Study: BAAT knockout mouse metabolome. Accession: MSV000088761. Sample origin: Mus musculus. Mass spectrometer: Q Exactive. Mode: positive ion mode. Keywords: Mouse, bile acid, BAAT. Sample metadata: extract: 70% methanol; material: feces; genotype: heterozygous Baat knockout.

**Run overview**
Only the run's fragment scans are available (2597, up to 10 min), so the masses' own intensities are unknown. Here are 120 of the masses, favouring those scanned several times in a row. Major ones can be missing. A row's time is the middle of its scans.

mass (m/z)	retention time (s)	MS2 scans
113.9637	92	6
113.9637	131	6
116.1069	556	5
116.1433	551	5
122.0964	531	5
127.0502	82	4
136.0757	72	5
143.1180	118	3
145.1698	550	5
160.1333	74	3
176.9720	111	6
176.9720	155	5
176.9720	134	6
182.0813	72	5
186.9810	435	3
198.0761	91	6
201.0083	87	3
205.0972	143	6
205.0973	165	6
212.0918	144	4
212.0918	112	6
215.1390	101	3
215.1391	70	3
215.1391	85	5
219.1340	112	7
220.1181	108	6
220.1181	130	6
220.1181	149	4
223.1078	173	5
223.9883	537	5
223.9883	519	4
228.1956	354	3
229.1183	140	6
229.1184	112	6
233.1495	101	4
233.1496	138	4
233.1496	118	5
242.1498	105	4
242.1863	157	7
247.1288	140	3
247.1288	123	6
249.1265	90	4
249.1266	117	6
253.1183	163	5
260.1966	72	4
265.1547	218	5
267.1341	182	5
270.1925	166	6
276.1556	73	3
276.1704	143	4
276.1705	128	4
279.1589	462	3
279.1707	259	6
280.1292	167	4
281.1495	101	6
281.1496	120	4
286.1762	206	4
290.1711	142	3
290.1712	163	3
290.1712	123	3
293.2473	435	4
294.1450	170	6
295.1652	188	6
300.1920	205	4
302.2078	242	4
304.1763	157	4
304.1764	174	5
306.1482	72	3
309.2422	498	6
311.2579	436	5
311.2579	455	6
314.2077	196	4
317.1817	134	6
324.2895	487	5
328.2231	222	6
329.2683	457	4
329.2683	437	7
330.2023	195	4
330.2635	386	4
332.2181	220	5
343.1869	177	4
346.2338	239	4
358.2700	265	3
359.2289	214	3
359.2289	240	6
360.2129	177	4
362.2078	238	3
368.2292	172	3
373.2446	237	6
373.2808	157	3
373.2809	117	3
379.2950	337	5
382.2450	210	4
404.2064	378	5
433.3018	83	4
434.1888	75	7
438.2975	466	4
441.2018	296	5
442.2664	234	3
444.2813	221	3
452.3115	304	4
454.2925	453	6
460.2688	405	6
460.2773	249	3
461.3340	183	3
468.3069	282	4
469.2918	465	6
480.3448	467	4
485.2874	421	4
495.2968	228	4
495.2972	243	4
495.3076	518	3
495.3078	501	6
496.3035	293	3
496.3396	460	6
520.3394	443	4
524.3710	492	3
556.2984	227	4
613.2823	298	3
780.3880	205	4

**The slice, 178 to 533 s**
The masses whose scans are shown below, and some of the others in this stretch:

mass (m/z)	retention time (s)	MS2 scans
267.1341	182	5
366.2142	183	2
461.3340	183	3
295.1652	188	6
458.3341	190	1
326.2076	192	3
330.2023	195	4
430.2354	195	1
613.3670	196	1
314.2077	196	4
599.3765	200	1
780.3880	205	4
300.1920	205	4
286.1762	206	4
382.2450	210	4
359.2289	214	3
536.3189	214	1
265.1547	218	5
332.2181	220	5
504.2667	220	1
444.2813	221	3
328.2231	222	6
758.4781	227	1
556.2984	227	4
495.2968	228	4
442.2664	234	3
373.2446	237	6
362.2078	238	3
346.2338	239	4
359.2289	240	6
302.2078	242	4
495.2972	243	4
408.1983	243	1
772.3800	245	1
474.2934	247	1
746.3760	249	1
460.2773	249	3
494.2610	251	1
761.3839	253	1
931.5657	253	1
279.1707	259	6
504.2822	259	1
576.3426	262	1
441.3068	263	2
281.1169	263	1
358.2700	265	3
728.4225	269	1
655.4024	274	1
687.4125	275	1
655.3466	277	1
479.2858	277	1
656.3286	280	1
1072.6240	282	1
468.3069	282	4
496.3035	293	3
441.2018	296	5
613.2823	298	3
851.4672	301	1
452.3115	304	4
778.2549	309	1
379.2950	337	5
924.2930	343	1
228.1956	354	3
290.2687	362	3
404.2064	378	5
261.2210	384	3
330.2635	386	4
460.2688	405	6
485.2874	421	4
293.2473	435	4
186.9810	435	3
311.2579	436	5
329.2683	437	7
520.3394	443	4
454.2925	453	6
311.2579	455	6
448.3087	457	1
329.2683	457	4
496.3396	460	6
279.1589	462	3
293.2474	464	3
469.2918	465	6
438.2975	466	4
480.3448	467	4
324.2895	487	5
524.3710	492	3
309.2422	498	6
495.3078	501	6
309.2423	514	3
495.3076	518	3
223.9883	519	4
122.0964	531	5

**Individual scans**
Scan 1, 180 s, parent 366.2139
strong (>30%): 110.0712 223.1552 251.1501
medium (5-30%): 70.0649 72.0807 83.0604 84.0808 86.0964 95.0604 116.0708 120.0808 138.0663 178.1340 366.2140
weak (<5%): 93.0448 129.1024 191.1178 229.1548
Ion C17H28N5O4+, likely [M+H]+ of C17H27N5O4; structure open. Class: Carboxylic acids and derivatives.
Peaks: 366.2140: C17H28N5O4+ precursor; 251.1501: C12H19N4O2+ (loss of C5H9NO2); 223.1552: C11H19N4O+ (loss of C6H9NO3); 178.1340: C10H16N3+ (loss of C7H12N2O4); 138.0663: C6H8N3O+; 129.1024: C6H13N2O+; 120.0808: C8H10N+; 116.0708: C5H10NO2+; 110.0712: C5H8N3+; 95.0604: C5H7N2+; 86.0964: C5H12N+; 84.0808: C5H10N+; 83.0604: C4H7N2+; 72.0807: C4H10N+; 70.0649: C4H8N+
Structure candidates for C17H27N5O4 [M+H]+, most likely first: CCC(C)C(NC(=O)C(N)Cc1cnc[nH]1)C(=O)N1CCCC1C(=O)O, p=0.17; CC(C)CC(NC(=O)C(N)Cc1cnc[nH]1)C(=O)N1CCCC1C(=O)O, p=0.16; not listed, p=0.67

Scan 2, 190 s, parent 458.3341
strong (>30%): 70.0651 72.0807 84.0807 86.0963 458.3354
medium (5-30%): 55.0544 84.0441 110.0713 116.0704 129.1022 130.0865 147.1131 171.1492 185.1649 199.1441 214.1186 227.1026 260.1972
Ion C22H44N5O5+, likely [M+H]+ of C22H43N5O5; structure open. Class: Polypeptides.
Peaks: 458.3354: C22H44N5O5+ precursor; 260.1972: C12H26N3O3+ (loss of C10H18N2O2); 227.1026: C10H15N2O4+; 214.1186: C9H16N3O3+; 199.1441: C10H19N2O2+; 185.1649: C10H21N2O+; 171.1492: C9H19N2O+; 147.1131: C6H15N2O2+; 130.0865: C6H12NO2+; 129.1022: C6H13N2O+; 116.0704: C5H10NO2+; 110.0713: C5H8N3+; 86.0963: C5H12N+; 84.0807: C5H10N+; 84.0441: C4H6NO+; 72.0807: C4H10N+; 70.0651: C4H8N+; 55.0544: C4H7+
Structure candidates for C22H43N5O5 [M+H]+, most likely first: CC(C)CC(NC(=O)C(NC(=O)C(N)C(C)C)C(C)C)C(=O)NC(CCCCN)C(=O)O (in silico), p=0.08; CCC(C)C(NC(=O)C(NC(=O)C(N)C(C)C)C(C)C)C(=O)NC(CCCCN)C(=O)O (in silico), p=0.03; not listed, p=0.89

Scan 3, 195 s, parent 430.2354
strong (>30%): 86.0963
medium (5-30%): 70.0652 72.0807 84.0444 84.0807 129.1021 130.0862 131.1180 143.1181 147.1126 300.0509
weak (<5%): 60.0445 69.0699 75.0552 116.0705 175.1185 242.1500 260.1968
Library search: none. No formula scored well. Small ions: 147.1126 C6H15N2O2+, 143.1181 C7H15N2O+, 131.1180 C6H15N2O+, 130.0862 C6H12NO2+, 129.1021 C6H13N2O+, 86.0963 C5H12N+, 84.0807 C5H10N+, 84.0444 C4H6NO+, 72.0807 C4H10N+, 70.0652 C4H8N+.

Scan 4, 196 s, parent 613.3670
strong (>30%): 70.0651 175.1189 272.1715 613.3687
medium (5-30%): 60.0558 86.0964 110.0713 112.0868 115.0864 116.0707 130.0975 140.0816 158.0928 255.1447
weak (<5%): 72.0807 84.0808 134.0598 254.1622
Tentative composition C27H49N8O8+.
Peaks: 613.3687: C27H49N8O8+ precursor; 272.1715: C11H22N5O3+; 255.1447: C11H19N4O3+; 175.1189: C6H15N4O2+; 158.0928: C6H12N3O2+; 140.0816: C6H10N3O+; 130.0975: C5H12N3O+; 116.0707: C5H10NO2+; 115.0864: C5H11N2O+; 112.0868: C5H10N3+; 110.0713: C5H8N3+; 86.0964: C5H12N+; 72.0807: C4H10N+; 70.0651: C4H8N+

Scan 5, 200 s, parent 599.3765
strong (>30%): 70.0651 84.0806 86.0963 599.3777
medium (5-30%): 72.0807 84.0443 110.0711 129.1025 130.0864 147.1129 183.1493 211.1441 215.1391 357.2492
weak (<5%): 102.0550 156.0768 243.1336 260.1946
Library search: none. Formula candidates: C28H51N6O8+ 0.64. The first would be C28H50N6O8 as [M+H]+. Assuming C28H51N6O8+: fragments: 357.2492 C17H33N4O4+, 215.1391 C10H19N2O3+, 211.1441 C11H19N2O2+, 183.1493 C10H19N2O+, 147.1129 C6H15N2O2+, 130.0864 C6H12NO2+, 129.1025 C6H13N2O+, 110.0711 C5H8N3+, 102.0550 C4H8NO2+, 86.0963 C5H12N+, 84.0806 C5H10N+, 84.0443 C4H6NO+, 72.0807 C4H10N+, 70.0651 C4H8N+.

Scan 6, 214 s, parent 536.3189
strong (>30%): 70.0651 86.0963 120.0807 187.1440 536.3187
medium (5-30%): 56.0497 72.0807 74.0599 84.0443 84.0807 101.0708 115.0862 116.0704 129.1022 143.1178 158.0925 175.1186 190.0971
Tentative composition C25H42N7O6+. The call may need more than this one scan.
Peaks: 536.3187: C25H42N7O6+ precursor; 190.0971: C10H12N3O+; 187.1440: C9H19N2O2+; 175.1186: C6H15N4O2+; 158.0925: C6H12N3O2+; 143.1178: C7H15N2O+; 129.1022: C6H13N2O+; 120.0807: C8H10N+; 116.0704: C5H10NO2+; 115.0862: C5H11N2O+; 101.0708: C4H9N2O+; 86.0963: C5H12N+; 84.0807: C5H10N+; 84.0443: C4H6NO+; 74.0599: C3H8NO+; 72.0807: C4H10N+; 70.0651: C4H8N+; 56.0497: C3H6N+

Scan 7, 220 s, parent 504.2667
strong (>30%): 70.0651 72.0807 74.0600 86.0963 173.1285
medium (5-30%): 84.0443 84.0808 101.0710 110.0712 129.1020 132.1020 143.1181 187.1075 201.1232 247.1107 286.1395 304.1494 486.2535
Ion C21H38N5O9+, likely [M+H]+ of C21H37N5O9; structure open. This scan alone may not settle the call.
Peaks: 304.1494: C12H22N3O6+; 286.1395: C12H20N3O5+; 201.1232: C9H17N2O3+; 187.1075: C8H15N2O3+; 173.1285: C8H17N2O2+; 143.1181: C7H15N2O+; 132.1020: C6H14NO2+; 129.1020: C6H13N2O+; 110.0712: C5H8N3+; 101.0710: C4H9N2O+; 86.0963: C5H12N+; 84.0808: C5H10N+; 84.0443: C4H6NO+; 74.0600: C3H8NO+; 72.0807: C4H10N+; 70.0651: C4H8N+

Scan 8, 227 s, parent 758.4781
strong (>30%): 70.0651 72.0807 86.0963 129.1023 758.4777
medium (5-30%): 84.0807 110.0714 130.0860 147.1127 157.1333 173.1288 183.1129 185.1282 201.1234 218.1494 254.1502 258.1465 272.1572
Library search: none. No formula scored well. Small ions: 173.1288 C8H17N2O2+, 157.1333 C8H17N2O+, 147.1127 C6H15N2O2+, 130.0860 C6H12NO2+, 129.1023 C6H13N2O+, 110.0714 C5H8N3+, 86.0963 C5H12N+, 84.0807 C5H10N+, 72.0807 C4H10N+, 70.0651 C4H8N+.

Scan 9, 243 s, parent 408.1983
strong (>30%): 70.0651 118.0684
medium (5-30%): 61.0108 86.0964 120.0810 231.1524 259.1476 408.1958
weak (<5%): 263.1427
Ion C17H34N3O4S2+, likely [M+H]+ of C17H33N3O4S2; structure open. Class: Carboxylic acids and derivatives.
Peaks: 408.1958: C17H34N3O4S2+ precursor; 263.1427: C11H23N2O3S+ (loss of C6H11NOS); 259.1476: C12H23N2O2S+ (loss of C5H11NO2S); 231.1524: C11H23N2OS+ (loss of C6H11NO3S); 120.0810: C8H10N+; 118.0684: C5H12NS+; 86.0964: C5H12N+; 70.0651: C4H8N+; 61.0108: C2H5S+
Structure candidates for C17H33N3O4S2 [M+H]+, most likely first: CCC(C)C(NC(=O)C(CCSC)NC)C(=O)NC(CCSC)C(=O)O (in silico), p=0.13; CNC(CCSC)C(=O)NC(CC(C)C)C(=O)NC(CCSC)C(=O)O (in silico), p=0.03; not listed, p=0.84

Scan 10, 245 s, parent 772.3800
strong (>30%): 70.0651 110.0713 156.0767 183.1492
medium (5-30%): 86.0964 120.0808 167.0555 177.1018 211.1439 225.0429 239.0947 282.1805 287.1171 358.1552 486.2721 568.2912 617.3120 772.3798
Ion C36H54N9O8S+, likely [M+H]+ of C36H53N9O8S; structure open.
Peaks: 772.3798: C36H54N9O8S+ precursor; 282.1805: C14H24N3O3+; 239.0947: C9H19O5S+; 225.0429: C7H13O6S+; 183.1492: C10H19N2O+; 177.1018: C10H13N2O+; 156.0767: C6H10N3O2+; 120.0808: C8H10N+; 110.0713: C5H8N3+; 86.0964: C5H12N+; 70.0651: C4H8N+

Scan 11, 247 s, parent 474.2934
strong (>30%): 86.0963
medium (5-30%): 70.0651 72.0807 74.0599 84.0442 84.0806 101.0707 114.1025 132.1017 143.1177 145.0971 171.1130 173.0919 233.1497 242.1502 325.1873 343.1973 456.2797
Tentative composition C21H40N5O7+.
Peaks: 343.1973: C15H27N4O5+ (loss of C6H13NO2); 325.1873: C15H25N4O4+ (loss of C6H15NO3); 242.1502: C11H20N3O3+; 233.1497: C10H21N2O4+; 173.0919: C7H13N2O3+; 171.1130: C8H15N2O2+; 145.0971: C6H13N2O2+; 143.1177: C7H15N2O+; 132.1017: C6H14NO2+; 114.1025: C5H12N3+; 101.0707: C4H9N2O+; 86.0963: C5H12N+; 84.0806: C5H10N+; 84.0442: C4H6NO+; 74.0599: C3H8NO+; 72.0807: C4H10N+; 70.0651: C4H8N+

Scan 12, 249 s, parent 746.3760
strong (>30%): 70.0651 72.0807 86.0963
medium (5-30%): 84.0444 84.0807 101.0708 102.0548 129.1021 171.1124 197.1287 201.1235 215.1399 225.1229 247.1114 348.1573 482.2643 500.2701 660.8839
Tentative composition C32H56N7O11S+.
Peaks: 482.2643: C19H40N5O7S+; 225.1229: C11H17N2O3+; 215.1399: C10H19N2O3+; 201.1235: C9H17N2O3+; 197.1287: C10H17N2O2+; 171.1124: C8H15N2O2+; 129.1021: C6H13N2O+; 102.0548: C4H8NO2+; 101.0708: C4H9N2O+; 86.0963: C5H12N+; 84.0807: C5H10N+; 84.0444: C4H6NO+; 72.0807: C4H10N+; 70.0651: C4H8N+

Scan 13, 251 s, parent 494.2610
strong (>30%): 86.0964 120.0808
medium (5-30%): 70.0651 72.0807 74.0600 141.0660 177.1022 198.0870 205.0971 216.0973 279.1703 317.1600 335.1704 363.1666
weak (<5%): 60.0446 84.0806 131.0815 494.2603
Ion C23H36N5O7+, likely [M+H]+ of C23H35N5O7; structure open.
Peaks: 494.2603: C23H36N5O7+ precursor; 363.1666: C17H23N4O5+ (loss of C6H13NO2); 335.1704: C16H23N4O4+ (loss of C7H13NO3); 279.1703: C15H23N2O3+; 216.0973: C8H14N3O4+; 205.0971: C11H13N2O2+; 198.0870: C8H12N3O3+; 177.1022: C10H13N2O+; 141.0660: C6H9N2O2+; 131.0815: C5H11N2O2+; 120.0808: C8H10N+; 86.0964: C5H12N+; 84.0806: C5H10N+; 74.0600: C3H8NO+; 72.0807: C4H10N+; 70.0651: C4H8N+; 60.0446: C2H6NO+

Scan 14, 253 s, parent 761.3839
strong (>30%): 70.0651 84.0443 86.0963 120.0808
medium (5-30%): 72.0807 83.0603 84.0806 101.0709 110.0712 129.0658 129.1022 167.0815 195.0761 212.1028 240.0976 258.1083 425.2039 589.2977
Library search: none. No formula scored well. Small ions: 167.0815 C8H11N2O2+, 129.1022 C6H13N2O+, 129.0658 C5H9N2O2+, 120.0808 C8H10N+, 110.0712 C5H8N3+, 101.0709 C4H9N2O+, 86.0963 C5H12N+, 84.0806 C5H10N+, 84.0443 C4H6NO+, 83.0603 C4H7N2+, 72.0807 C4H10N+, 70.0651 C4H8N+.

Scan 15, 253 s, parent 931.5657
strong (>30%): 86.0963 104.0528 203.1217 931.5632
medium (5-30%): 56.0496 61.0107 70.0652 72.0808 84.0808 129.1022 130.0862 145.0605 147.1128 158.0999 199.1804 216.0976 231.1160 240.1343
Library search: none. No formula scored well. Small ions: 147.1128 C6H15N2O2+, 145.0605 C5H9N2O3+, 130.0862 C6H12NO2+, 129.1022 C6H13N2O+, 86.0963 C5H12N+, 84.0808 C5H10N+, 72.0808 C4H10N+, 70.0652 C4H8N+, 56.0496 C3H6N+.

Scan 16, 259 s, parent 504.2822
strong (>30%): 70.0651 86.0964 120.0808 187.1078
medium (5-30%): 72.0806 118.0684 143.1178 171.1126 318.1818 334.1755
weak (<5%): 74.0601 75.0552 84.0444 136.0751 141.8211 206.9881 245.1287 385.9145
Ion C25H38N5O6+, likely [M+H]+ of C25H37N5O6; structure open. Class: Polypeptides.
Peaks: 334.1755: C17H24N3O4+ (loss of C8H14N2O2); 318.1818: C17H24N3O3+ (loss of C8H14N2O3); 245.1287: C14H17N2O2+; 187.1078: C8H15N2O3+; 171.1126: C8H15N2O2+; 143.1178: C7H15N2O+; 120.0808: C8H10N+; 86.0964: C5H12N+; 84.0444: C4H6NO+; 74.0601: C3H8NO+; 72.0806: C4H10N+; 70.0651: C4H8N+
Structure candidates for C25H37N5O6 [M+H]+, most likely first: CCC(C)C(NC(=O)CN)C(=O)NC(Cc1ccccc1)C(=O)N1CCCC1C(=O)NC(C)C(=O)O (in silico), p=0.18; not listed, p=0.82

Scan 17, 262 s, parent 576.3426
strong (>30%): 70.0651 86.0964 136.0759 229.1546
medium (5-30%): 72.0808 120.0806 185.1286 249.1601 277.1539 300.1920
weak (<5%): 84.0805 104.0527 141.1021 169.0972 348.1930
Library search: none. Formula candidates: C34H46N3O5+ 0.40. Small ions: 136.0759 C8H10NO+, 120.0806 C8H10N+, 86.0964 C5H12N+, 72.0808 C4H10N+, 70.0651 C4H8N+.

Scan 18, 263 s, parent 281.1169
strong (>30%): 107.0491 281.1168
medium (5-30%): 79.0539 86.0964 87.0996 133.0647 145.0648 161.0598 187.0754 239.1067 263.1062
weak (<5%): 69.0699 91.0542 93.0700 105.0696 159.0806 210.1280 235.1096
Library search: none. No formula scored well. Neutral losses: H2O to 263.1062. Small ions: 107.0491 C7H7O+, 105.0696 C8H9+, 86.0964 C5H12N+, 79.0539 C6H7+.

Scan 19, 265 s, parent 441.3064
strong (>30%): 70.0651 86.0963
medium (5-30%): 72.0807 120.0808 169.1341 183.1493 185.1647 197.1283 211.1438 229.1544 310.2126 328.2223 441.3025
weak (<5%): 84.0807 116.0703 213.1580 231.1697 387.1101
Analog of diprotin A (CCC(C)C(N)C(=O)N1CCCC1C(=O)NC(C(=O)O)C(C)CC); mass difference +99.0684, +C5H9NO. Formula C22H40N4O5, [M+H]+. Treat the relationship as a lead only.
Peaks: 441.3025: C22H41N4O5+ precursor; 328.2223: C16H30N3O4+ (loss of C6H11NO); 310.2126: C16H28N3O3+ (loss of C6H13NO2); 231.1697: C11H23N2O3+; 229.1544: C11H21N2O3+; 211.1438: C11H19N2O2+; 197.1283: C10H17N2O2+; 185.1647: C10H21N2O+; 183.1493: C10H19N2O+; 169.1341: C9H17N2O+; 116.0703: C5H10NO2+; 86.0963: C5H12N+; 84.0807: C5H10N+; 72.0807: C4H10N+; 70.0651: C4H8N+

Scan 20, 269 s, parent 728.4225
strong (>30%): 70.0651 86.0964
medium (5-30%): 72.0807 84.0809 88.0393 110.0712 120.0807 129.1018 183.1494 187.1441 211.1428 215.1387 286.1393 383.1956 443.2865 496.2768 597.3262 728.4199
Tentative composition C38H58N5O9+.
Peaks: 728.4199: C38H58N5O9+ precursor; 597.3262: C32H45N4O7+ (loss of C6H13NO2); 496.2768: C23H38N5O7+; 443.2865: C21H39N4O6+; 383.1956: C22H27N2O4+; 286.1393: C12H20N3O5+; 215.1387: C10H19N2O3+; 187.1441: C9H19N2O2+; 183.1494: C10H19N2O+; 129.1018: C6H13N2O+; 120.0807: C8H10N+; 110.0712: C5H8N3+; 88.0393: C3H6NO2+; 86.0964: C5H12N+; 84.0809: C5H10N+; 72.0807: C4H10N+; 70.0651: C4H8N+

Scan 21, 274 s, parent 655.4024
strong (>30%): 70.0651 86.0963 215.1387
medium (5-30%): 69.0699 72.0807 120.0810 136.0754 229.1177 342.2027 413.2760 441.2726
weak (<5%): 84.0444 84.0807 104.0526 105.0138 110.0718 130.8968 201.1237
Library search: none. No formula scored well. Small ions: 136.0754 C8H10NO+, 120.0810 C8H10N+, 86.0963 C5H12N+, 72.0807 C4H10N+, 70.0651 C4H8N+, 69.0699 C5H9+.

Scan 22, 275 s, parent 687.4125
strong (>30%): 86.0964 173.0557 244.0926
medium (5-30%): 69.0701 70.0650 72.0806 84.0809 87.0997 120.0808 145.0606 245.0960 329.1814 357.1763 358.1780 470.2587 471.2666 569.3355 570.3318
Tentative composition C31H56N7O10+. The selected precursor is its M+1 isotope peak.

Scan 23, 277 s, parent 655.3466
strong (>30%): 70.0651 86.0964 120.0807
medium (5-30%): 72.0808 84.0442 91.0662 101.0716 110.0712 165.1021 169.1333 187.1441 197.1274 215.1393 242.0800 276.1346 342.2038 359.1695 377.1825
Ion C33H47N6O8+, likely [M+H]+ of C33H46N6O8; structure open. Class: Carboxylic acids and derivatives.
Peaks: 377.1825: C18H25N4O5+; 359.1695: C17H27O8+; 276.1346: C14H18N3O3+; 215.1393: C10H19N2O3+; 187.1441: C9H19N2O2+; 169.1333: C9H17N2O+; 165.1021: C9H13N2O+; 120.0807: C8H10N+; 110.0712: C5H8N3+; 101.0716: C4H9N2O+; 86.0964: C5H12N+; 84.0442: C4H6NO+; 72.0808: C4H10N+; 70.0651: C4H8N+

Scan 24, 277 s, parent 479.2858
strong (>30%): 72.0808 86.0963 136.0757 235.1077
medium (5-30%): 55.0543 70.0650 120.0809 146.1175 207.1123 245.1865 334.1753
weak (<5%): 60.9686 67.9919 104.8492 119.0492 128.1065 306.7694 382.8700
Ion C24H39N4O6+, likely [M+H]+ of C24H38N4O6; structure open. Class: Polypeptides.
Peaks: 334.1753: C17H24N3O4+ (loss of C7H15NO2); 245.1865: C12H25N2O3+; 235.1077: C12H15N2O3+; 207.1123: C11H15N2O2+; 146.1175: C7H16NO2+; 136.0757: C8H10NO+; 120.0809: C8H10N+; 86.0963: C5H12N+; 72.0808: C4H10N+; 70.0650: C4H8N+; 55.0543: C4H7+

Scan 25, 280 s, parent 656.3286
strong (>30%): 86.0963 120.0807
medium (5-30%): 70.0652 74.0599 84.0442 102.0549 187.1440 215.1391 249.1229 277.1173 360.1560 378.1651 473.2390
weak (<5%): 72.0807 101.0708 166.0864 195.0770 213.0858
Ion C33H46N5O9+, likely [M+H]+ of C33H45N5O9; structure open. Class: Carboxylic acids and derivatives.
Peaks: 473.2390: C24H33N4O6+ (loss of C9H13NO3); 378.1651: C18H24N3O6+; 360.1560: C18H22N3O5+; 277.1173: C14H17N2O4+; 249.1229: C13H17N2O3+; 215.1391: C10H19N2O3+; 187.1440: C9H19N2O2+; 120.0807: C8H10N+; 102.0549: C4H8NO2+; 101.0708: C4H9N2O+; 86.0963: C5H12N+; 84.0442: C4H6NO+; 74.0599: C3H8NO+; 72.0807: C4H10N+; 70.0652: C4H8N+
Structure candidates for C33H45N5O9 [M+H]+, most likely first: CCC(C)C(NC(=O)C(NC(=O)C(CCC(=O)O)NC(=O)C(N)Cc1ccccc1)C(C)O)C(=O)NC(Cc1ccccc1)C(=O)O (in silico), p=0.07; CC(C)CC(NC(=O)C(NC(=O)C(CCC(=O)O)NC(=O)C(N)Cc1ccccc1)C(C)O)C(=O)NC(Cc1ccccc1)C(=O)O (in silico), p=0.06; not listed, p=0.87

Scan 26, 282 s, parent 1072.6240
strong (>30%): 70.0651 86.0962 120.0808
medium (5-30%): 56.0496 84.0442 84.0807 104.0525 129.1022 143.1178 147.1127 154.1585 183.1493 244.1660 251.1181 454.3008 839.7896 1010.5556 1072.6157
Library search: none. No formula scored well. Small ions: 154.1585 C10H20N+, 147.1127 C6H15N2O2+, 143.1178 C7H15N2O+, 129.1022 C6H13N2O+, 120.0808 C8H10N+, 86.0962 C5H12N+, 84.0807 C5H10N+, 84.0442 C4H6NO+, 70.0651 C4H8N+, 56.0496 C3H6N+.

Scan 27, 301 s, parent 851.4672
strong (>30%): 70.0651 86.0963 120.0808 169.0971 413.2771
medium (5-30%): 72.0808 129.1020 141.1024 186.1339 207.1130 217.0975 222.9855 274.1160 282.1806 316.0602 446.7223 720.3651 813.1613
Ion C43H63N8O10+, likely [M+H]+ of C43H62N8O10; structure open.
Peaks: 316.0602: C19H10NO4+; 282.1806: C14H24N3O3+; 217.0975: C12H13N2O2+; 207.1130: C11H15N2O2+; 169.0971: C8H13N2O2+; 141.1024: C7H13N2O+; 129.1020: C6H13N2O+; 120.0808: C8H10N+; 86.0963: C5H12N+; 72.0808: C4H10N+; 70.0651: C4H8N+
Structure candidates for C43H62N8O10 [M+H]+, most likely first: CC(C)CC(NC(=O)C(CC(C)C)NC(=O)C(C)NC(=O)C1CCCN1C(=O)C(Cc1ccccc1)NC(=O)CNC(=O)C(CO)NC(=O)C(N)Cc1ccccc1)C(=O)O (in silico), p=0.10; not listed, p=0.90

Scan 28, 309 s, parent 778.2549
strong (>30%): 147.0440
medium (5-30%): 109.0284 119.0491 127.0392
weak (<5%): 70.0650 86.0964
[M+NH4]+ of C36H40O18; a weak lead is CC(=O)OCC1OC(OC2(COC(C)=O)OC(COC(=O)C=Cc3ccc(O)cc3)C(O)C2OC(=O)C=Cc2ccc(O)cc2)C(OC(C)=O)C(O)C1O or something close to it.
Peaks: 147.0440: C9H7O2+; 127.0392: C6H7O3+; 119.0491: C8H7O+; 109.0284: C6H5O2+
Structure candidates for C36H40O18 [M+NH4]+, most likely first: CC(=O)OCC1OC(OC2(COC(C)=O)OC(COC(=O)C=Cc3ccc(O)cc3)C(O)C2OC(=O)C=Cc2ccc(O)cc2)C(OC(C)=O)C(O)C1O, p=0.12; CC(=O)OCC1OC(OC2(CO)OC(COC(=O)C=Cc3ccc(O)cc3)C(O)C2OC(=O)C=Cc2ccc(O)cc2)C(OC(C)=O)C(O)C1OC(C)=O (in silico), p=0.08; CC(=O)OCC1OC(OC2(CO)OC(COC(=O)C=Cc3ccc(O)cc3)C(O)C2OC(=O)C=Cc2ccc(O)cc2)C(O)C(OC(C)=O)C1OC(C)=O (in silico), p=0.06; not listed, p=0.74

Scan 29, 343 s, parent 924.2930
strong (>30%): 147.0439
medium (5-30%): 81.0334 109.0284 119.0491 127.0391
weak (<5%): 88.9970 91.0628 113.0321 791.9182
Ion C45H50NO20+, likely [M+NH4]+ of C45H46O20; structure open. Class: Carboxylic acids and derivatives.
Peaks: 147.0439: C9H7O2+; 127.0391: C6H7O3+; 119.0491: C8H7O+; 109.0284: C6H5O2+; 81.0334: C5H5O+
Structure candidates for C45H46O20 [M+NH4]+, most likely first: CC(=O)OCC1OC(OC2(COC(=O)C=Cc3ccc(O)cc3)OC(COC(=O)C=Cc3ccc(O)cc3)C(O)C2OC(=O)C=Cc2ccc(O)cc2)C(OC(C)=O)C(O)C1OC(C)=O (in silico), p=0.20; not listed, p=0.80

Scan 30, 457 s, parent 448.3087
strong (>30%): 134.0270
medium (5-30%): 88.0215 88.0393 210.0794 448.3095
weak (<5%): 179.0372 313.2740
Tentative composition C23H46NO5S+.
Peaks: 448.3095: C23H46NO5S+ precursor; 313.2740: C19H37O3+ (loss of C4H9NO2S); 210.0794: C7H16NO4S+; 179.0372: C6H11O4S+; 134.0270: C4H8NO2S+; 88.0393: C3H6NO2+; 88.0215: C3H6NS+

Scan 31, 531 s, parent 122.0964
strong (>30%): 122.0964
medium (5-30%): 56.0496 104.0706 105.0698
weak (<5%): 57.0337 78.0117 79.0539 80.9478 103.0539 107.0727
The ion is C8H12N+.
Peaks: 122.0964: C8H12N+ precursor; 105.0698: C8H9+ (loss of NH3); 79.0539: C6H7+ (loss of C2H5N); 56.0496: C3H6N+ (loss of C5H6)
Structure candidates for C8H11N [M+H]+, most likely first: Phenethylamine, NCCc1ccccc1, p=0.50; not listed, p=0.50

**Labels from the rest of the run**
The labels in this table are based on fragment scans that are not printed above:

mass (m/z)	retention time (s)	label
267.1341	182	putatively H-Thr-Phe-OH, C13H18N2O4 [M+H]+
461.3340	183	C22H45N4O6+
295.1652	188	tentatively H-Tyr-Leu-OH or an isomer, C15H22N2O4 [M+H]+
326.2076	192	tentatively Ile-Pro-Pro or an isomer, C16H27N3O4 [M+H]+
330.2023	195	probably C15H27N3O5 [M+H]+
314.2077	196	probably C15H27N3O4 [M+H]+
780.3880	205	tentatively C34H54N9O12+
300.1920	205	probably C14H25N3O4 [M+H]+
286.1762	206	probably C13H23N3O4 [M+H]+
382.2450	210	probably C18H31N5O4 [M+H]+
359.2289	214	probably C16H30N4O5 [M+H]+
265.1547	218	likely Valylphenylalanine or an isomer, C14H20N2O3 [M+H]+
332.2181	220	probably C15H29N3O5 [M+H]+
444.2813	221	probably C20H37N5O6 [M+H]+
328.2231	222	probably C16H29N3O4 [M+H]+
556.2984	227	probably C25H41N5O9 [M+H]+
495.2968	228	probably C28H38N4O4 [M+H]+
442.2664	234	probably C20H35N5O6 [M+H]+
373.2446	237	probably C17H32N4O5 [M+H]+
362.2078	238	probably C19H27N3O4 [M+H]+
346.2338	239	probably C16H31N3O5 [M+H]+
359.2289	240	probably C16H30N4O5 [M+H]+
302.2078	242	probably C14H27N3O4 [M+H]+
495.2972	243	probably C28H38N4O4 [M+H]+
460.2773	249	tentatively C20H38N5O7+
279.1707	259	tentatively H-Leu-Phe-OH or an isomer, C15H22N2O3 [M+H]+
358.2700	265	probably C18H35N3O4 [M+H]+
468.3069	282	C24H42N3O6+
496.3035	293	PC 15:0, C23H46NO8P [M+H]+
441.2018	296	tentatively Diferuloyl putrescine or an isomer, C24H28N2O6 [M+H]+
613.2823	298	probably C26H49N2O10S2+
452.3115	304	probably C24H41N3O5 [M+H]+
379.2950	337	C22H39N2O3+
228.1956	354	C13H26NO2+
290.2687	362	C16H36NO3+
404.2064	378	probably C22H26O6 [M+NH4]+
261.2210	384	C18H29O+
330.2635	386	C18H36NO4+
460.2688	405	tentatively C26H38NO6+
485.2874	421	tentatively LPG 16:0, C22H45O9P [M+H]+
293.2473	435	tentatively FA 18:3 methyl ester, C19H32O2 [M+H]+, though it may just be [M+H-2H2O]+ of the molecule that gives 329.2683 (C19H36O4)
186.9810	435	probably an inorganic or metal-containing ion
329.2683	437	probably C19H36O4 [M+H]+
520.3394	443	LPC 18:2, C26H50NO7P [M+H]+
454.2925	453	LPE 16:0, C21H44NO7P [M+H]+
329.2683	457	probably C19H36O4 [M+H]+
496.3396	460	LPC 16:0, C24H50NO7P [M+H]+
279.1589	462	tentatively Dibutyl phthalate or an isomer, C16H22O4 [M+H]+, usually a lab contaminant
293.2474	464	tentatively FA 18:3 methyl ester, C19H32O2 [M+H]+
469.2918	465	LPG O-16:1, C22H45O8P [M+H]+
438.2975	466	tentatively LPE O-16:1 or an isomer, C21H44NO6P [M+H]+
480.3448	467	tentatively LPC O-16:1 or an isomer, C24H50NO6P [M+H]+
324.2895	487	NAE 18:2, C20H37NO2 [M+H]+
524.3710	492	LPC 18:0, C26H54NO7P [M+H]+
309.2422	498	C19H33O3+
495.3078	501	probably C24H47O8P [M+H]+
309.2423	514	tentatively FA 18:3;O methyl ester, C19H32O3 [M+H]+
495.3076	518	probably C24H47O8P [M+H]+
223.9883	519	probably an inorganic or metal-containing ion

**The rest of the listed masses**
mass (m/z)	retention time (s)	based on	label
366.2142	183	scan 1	probably C17H27N5O4 [M+H]+
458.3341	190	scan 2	probably C22H43N5O5 [M+H]+
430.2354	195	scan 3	unassigned
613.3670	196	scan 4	tentatively C27H49N8O8+
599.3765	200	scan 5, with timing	probably [2M+H]+ of the molecule that gives 300.1920 (C14H25N3O4)
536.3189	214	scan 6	tentatively C25H42N7O6+
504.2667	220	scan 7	probably C21H37N5O9 [M+H]+
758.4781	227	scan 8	unassigned
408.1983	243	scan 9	probably C17H33N3O4S2 [M+H]+
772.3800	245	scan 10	probably C36H53N9O8S [M+H]+
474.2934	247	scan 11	tentatively C21H40N5O7+
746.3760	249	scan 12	tentatively C32H56N7O11S+
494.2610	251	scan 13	probably C23H35N5O7 [M+H]+
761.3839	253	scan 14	unassigned
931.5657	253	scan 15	unassigned
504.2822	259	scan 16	probably C25H37N5O6 [M+H]+
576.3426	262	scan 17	unassigned
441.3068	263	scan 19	probably C22H40N4O5 [M+H]+
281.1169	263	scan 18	unassigned
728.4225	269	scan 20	tentatively C38H58N5O9+
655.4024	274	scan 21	unassigned
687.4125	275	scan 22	perhaps an isotope peak of C31H56N7O10+
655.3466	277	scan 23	probably C33H46N6O8 [M+H]+
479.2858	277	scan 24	probably C24H38N4O6 [M+H]+
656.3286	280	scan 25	probably C33H45N5O9 [M+H]+
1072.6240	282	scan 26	unassigned
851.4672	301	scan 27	probably C43H62N8O10 [M+H]+
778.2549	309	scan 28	tentatively CC(=O)OCC1OC(OC2(COC(C)=O)OC(COC(=O)C=Cc3ccc(O)cc3)C(O)C2OC(=O)C=Cc2ccc(O)cc2)C(OC(C)=O)C(O)C1O or an isomer, C36H40O18 [M+NH4]+
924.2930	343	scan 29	probably C45H46O20 [M+NH4]+
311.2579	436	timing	probably [M+H-H2O]+ of the molecule that gives 329.2683 (C19H36O4)
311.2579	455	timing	probably [M+H-H2O]+ of the molecule that gives 329.2683 (C19H36O4)
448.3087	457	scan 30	tentatively C23H46NO5S+
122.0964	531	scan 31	C8H12N+

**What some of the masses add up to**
- At 205 s, 2 masses probably come from one molecule, C14H25N3O4: 300.1920 [M+H]+ and 599.3765 [2M+H]+.
- At 437 s, 2 masses probably come from one molecule, C19H36O4: 329.2683 [M+H]+ and 311.2579 [M+H-H2O]+.
- At 457 s, 2 masses probably come from one molecule, C19H36O4: 329.2683 [M+H]+ and 311.2579 [M+H-H2O]+.